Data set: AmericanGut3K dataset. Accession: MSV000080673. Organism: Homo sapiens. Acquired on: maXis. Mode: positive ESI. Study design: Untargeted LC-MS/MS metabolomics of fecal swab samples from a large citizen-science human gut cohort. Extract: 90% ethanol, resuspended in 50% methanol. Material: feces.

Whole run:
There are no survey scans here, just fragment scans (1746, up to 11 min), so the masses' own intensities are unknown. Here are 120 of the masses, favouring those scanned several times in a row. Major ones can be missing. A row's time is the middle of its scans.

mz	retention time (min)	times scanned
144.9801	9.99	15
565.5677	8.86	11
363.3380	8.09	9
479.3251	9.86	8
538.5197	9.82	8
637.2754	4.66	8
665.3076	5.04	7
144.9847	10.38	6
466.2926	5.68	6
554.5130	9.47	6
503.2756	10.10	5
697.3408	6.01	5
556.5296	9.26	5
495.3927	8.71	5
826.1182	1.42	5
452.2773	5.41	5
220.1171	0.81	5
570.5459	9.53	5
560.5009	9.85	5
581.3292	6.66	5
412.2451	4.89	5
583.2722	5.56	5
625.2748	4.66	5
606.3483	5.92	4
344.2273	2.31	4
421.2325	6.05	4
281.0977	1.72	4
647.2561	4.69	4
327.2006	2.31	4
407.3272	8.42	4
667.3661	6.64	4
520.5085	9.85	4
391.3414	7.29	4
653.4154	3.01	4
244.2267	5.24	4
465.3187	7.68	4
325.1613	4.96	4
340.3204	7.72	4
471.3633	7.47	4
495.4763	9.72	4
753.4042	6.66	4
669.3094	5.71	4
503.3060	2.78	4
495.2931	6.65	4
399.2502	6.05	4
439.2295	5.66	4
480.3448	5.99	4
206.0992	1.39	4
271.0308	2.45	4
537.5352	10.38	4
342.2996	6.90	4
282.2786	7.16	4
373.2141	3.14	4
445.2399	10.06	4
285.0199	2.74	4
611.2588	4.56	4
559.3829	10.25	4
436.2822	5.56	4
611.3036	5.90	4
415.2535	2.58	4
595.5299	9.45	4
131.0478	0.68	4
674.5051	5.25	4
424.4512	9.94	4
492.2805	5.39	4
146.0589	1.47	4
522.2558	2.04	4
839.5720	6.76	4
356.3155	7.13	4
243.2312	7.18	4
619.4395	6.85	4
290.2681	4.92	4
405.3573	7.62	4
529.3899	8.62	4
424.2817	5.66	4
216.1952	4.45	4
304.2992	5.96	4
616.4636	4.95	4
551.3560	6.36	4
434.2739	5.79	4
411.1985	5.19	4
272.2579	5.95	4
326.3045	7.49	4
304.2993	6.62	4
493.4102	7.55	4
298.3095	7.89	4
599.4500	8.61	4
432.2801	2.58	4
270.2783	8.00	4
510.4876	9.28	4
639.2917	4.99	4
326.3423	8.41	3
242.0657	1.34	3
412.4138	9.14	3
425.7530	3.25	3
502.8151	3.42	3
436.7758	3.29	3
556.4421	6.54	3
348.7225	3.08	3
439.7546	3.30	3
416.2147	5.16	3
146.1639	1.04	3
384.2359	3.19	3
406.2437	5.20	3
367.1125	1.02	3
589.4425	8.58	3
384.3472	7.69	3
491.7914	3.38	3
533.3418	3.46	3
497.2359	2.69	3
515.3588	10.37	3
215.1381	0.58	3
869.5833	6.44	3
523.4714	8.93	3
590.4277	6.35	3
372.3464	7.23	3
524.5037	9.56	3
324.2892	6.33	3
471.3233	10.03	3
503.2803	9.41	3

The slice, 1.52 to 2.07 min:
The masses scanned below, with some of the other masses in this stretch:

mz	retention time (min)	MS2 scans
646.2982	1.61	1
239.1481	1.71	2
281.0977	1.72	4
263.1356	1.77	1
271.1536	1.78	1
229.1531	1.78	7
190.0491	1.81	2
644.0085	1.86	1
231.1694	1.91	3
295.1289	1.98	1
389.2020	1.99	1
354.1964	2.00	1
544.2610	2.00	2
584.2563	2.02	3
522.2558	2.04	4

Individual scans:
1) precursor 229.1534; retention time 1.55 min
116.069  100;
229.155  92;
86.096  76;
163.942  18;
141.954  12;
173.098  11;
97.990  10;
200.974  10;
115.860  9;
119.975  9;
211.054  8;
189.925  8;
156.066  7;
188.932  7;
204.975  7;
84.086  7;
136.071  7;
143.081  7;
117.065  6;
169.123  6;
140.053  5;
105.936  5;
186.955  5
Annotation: By mass alone: 143.081 C6H11N2O2+, 117.065 C4H9N2O2+, 116.069 C5H10NO2+, 86.096 C5H12N+. Possible markers: 86.096 (leucine or isoleucine immonium). Candidate ion formulas, none certain: C11H21N2O3+ 0.09. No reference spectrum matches.

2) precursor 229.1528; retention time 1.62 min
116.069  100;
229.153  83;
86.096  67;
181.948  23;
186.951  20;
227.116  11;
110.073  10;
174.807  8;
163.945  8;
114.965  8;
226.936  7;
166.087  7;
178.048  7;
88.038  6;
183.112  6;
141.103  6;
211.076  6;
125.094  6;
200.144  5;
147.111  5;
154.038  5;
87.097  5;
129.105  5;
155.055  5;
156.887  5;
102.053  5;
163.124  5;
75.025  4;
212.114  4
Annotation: By mass alone: 116.069 C5H10NO2+, 86.096 C5H12N+. Possible markers: 86.096 (leucine or isoleucine immonium). No confident formula. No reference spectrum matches.

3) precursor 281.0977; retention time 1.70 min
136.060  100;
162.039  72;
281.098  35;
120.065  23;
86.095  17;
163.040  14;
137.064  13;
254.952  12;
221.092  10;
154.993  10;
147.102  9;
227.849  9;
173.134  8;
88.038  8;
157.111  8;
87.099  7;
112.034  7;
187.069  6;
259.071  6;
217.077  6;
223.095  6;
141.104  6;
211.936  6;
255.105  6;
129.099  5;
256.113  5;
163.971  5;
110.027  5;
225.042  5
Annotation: C10H13N6O4+; most likely C10H12N6O4 as [M+H]+. No structure assigned. A better scan would help confirm this. Confidence 0.82.
Ranked candidates for C10H12N6O4 [M+H]+:
  0.25 3-hydroxy-2-(7H-purin-6-ylcarbamoylamino)butanoic acid, CC(O)C(NC(=O)Nc1ncnc2nc[nH]c12)C(=O)O
  0.03 CC(O)C(NC(=O)Nc1ncnc2[nH]ncc12)C(=O)O
  0.03 5-(6-aminopurin-9-yl)-3,4-dihydroxyoxolane-2-carboxamide, NC(=O)C1OC(n2cnc3c(N)ncnc32)C(O)C1O
  0.69 not listed
Fragment ions:
  281.098 C10H13N6O4+ precursor
  162.039 C6H4N5O+ loss of C4H9NO3
  136.060 C4H10NO4+ loss of C6H3N5
  120.065 C4H10NO3+ loss of C6H3N5O
  88.038 C3H6NO2+ loss of C7H7N5O2

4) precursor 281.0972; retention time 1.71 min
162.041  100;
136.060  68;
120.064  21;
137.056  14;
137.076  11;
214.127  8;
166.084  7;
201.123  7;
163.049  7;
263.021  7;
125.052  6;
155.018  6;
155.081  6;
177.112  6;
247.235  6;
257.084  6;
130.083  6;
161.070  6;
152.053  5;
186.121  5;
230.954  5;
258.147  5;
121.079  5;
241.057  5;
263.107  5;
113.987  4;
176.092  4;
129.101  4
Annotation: By mass alone: 120.064 C4H10NO3+. No confident formula. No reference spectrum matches.

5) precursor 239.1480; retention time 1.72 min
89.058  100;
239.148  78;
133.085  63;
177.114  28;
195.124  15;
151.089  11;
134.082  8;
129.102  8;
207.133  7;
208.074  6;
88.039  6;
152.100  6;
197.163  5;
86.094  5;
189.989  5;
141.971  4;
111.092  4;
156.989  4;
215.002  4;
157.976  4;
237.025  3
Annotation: C10H23O6+; most likely C10H22O6 as [M+H]+. No structure assigned. A better scan would help confirm this. Confidence 0.89.
Ranked candidates for C10H22O6 [M+H]+:
  0.39 pentaethylene glycol, OCCOCCOCCOCCOCCO
  0.04 2-[2-[1-[2-(2-hydroxyethoxy)ethoxy]ethoxy]ethoxy]ethanol, CC(OCCOCCO)OCCOCCO
  0.57 not listed
Fragment ions:
  239.148 C10H23O6+ precursor
  133.085 C6H13O3+ loss of C4H10O3
  89.058 C4H9O2+ loss of C6H14O4

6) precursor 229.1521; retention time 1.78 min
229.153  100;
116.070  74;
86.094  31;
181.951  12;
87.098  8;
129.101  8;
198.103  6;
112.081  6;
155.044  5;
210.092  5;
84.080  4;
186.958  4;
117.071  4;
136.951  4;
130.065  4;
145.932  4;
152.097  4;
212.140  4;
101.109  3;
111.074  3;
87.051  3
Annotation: By mass alone: 129.101 C6H13N2O+, 116.070 C5H10NO2+, 84.080 C5H10N+. No confident formula. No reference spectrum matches.

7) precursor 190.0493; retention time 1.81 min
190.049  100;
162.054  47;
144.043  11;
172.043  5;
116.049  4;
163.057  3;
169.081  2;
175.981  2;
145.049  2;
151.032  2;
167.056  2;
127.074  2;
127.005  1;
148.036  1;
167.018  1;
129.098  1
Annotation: C10H8NO3+; most likely C10H7NO3 as [M+H]+. No structure assigned. A better scan would help confirm this. Confidence 0.92.
Ranked candidates for C10H7NO3 [M+H]+:
  0.28 Kynurenic acid, O=C(O)c1cc(=O)c2ccccc2[nH]1
  0.08 8-hydroxy-2-quinolinecarboxylic acid, O=C(O)c1ccc2cccc(O)c2n1
  0.64 not listed
Fragment ions:
  190.049 C10H8NO3+ precursor
  162.054 C9H8NO2+ loss of CO
  144.043 C9H6NO+ loss of CH2O2
  116.049 C8H6N+ loss of C2H2O3

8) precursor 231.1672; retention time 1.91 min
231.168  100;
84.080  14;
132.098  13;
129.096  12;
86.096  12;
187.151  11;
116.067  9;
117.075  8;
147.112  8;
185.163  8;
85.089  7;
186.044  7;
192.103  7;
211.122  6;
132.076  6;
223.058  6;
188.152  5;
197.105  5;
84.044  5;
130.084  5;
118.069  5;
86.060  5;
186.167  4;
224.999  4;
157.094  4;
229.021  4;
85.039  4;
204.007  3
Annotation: By mass alone: 147.112 C6H15N2O2+. No confident formula. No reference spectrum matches.

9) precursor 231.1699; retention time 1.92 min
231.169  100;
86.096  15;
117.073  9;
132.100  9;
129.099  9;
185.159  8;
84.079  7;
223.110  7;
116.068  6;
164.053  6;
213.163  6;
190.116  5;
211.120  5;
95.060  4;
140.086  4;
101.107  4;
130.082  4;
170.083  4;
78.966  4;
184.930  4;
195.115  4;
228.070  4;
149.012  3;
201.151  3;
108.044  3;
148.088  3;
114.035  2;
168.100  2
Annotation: C11H23N2O3+; most likely C11H22N2O3 as [M+H]+. No structure assigned.

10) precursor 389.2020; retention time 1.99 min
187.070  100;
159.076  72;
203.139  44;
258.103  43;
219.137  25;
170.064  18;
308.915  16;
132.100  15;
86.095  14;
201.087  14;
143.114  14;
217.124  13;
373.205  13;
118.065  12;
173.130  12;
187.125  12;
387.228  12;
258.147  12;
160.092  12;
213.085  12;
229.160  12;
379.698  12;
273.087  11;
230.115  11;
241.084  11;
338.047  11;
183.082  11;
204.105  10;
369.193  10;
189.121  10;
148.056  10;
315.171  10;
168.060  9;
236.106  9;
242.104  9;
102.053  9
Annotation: Tentative composition C16H29N4O7+.

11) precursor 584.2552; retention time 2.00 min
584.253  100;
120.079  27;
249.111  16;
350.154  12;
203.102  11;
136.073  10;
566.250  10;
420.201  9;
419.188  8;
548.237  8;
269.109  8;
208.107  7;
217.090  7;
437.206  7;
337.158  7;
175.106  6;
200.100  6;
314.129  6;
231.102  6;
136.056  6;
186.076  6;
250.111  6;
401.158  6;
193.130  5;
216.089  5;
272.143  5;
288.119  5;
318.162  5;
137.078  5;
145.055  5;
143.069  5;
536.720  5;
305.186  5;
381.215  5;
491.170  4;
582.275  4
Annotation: By mass alone: 143.069 C7H11O3+, 120.079 C8H10N+. Possible markers: 120.079 (phenylalanine immonium). No confident formula. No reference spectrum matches.

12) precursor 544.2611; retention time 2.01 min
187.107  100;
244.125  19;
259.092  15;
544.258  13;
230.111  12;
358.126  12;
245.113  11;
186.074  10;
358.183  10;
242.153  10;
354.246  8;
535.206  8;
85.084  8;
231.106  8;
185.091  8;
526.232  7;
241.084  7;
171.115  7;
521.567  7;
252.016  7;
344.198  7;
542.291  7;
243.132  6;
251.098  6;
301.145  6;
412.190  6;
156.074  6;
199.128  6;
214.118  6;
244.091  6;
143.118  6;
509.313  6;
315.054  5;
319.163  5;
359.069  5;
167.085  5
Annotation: By mass alone: 171.115 C13H15+, 167.085 C13H11+. No confident formula. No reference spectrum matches.

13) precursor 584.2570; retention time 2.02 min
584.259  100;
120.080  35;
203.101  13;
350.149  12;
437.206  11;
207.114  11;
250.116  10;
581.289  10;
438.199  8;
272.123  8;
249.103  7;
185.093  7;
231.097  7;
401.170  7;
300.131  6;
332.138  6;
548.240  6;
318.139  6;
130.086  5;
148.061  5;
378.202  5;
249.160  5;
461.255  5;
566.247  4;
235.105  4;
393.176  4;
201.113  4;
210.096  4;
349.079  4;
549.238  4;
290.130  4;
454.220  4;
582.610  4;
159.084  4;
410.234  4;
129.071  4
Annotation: By mass alone: 148.061 C6H6N5+, 130.086 C6H12NO2+, 120.080 C8H10N+. Possible markers: 120.080 (phenylalanine immonium). No confident formula. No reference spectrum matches.

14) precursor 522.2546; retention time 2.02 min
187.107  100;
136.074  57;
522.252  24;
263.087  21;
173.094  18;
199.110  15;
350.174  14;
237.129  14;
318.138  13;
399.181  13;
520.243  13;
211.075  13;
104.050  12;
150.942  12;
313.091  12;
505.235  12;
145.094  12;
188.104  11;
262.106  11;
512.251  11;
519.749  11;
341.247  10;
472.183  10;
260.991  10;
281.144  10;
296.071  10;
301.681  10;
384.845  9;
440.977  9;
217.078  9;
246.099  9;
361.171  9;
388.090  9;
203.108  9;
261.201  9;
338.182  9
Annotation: By mass alone: 136.074 C8H10NO+. Possible markers: 136.074 (tyrosine immonium). No confident formula. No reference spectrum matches.

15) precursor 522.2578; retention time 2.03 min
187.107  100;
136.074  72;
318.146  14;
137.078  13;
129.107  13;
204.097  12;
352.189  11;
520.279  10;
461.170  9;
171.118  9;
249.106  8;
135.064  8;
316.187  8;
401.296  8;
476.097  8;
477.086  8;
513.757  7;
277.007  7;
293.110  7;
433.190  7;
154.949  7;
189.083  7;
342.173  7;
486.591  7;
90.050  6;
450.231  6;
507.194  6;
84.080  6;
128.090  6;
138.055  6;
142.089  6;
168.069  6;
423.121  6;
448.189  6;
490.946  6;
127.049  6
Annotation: By mass alone: 135.064 C5H11O4+, 127.049 C5H7N2O2+, 84.080 C5H10N+. No confident formula. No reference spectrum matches.

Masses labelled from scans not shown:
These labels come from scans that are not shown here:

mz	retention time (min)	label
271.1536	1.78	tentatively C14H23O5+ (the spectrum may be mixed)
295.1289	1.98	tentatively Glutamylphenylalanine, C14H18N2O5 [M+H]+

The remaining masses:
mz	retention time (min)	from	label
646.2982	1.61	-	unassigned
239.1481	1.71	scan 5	probably C10H22O6 [M+H]+
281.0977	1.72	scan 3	probably C10H12N6O4 [M+H]+
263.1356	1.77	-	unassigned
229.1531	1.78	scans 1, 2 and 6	unassigned
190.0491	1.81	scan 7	probably C10H7NO3 [M+H]+
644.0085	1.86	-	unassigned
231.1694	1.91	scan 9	probably C11H22N2O3 [M+H]+
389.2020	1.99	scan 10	tentatively C16H29N4O7+
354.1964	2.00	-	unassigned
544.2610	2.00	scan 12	unassigned
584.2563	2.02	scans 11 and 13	unassigned
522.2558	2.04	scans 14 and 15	unassigned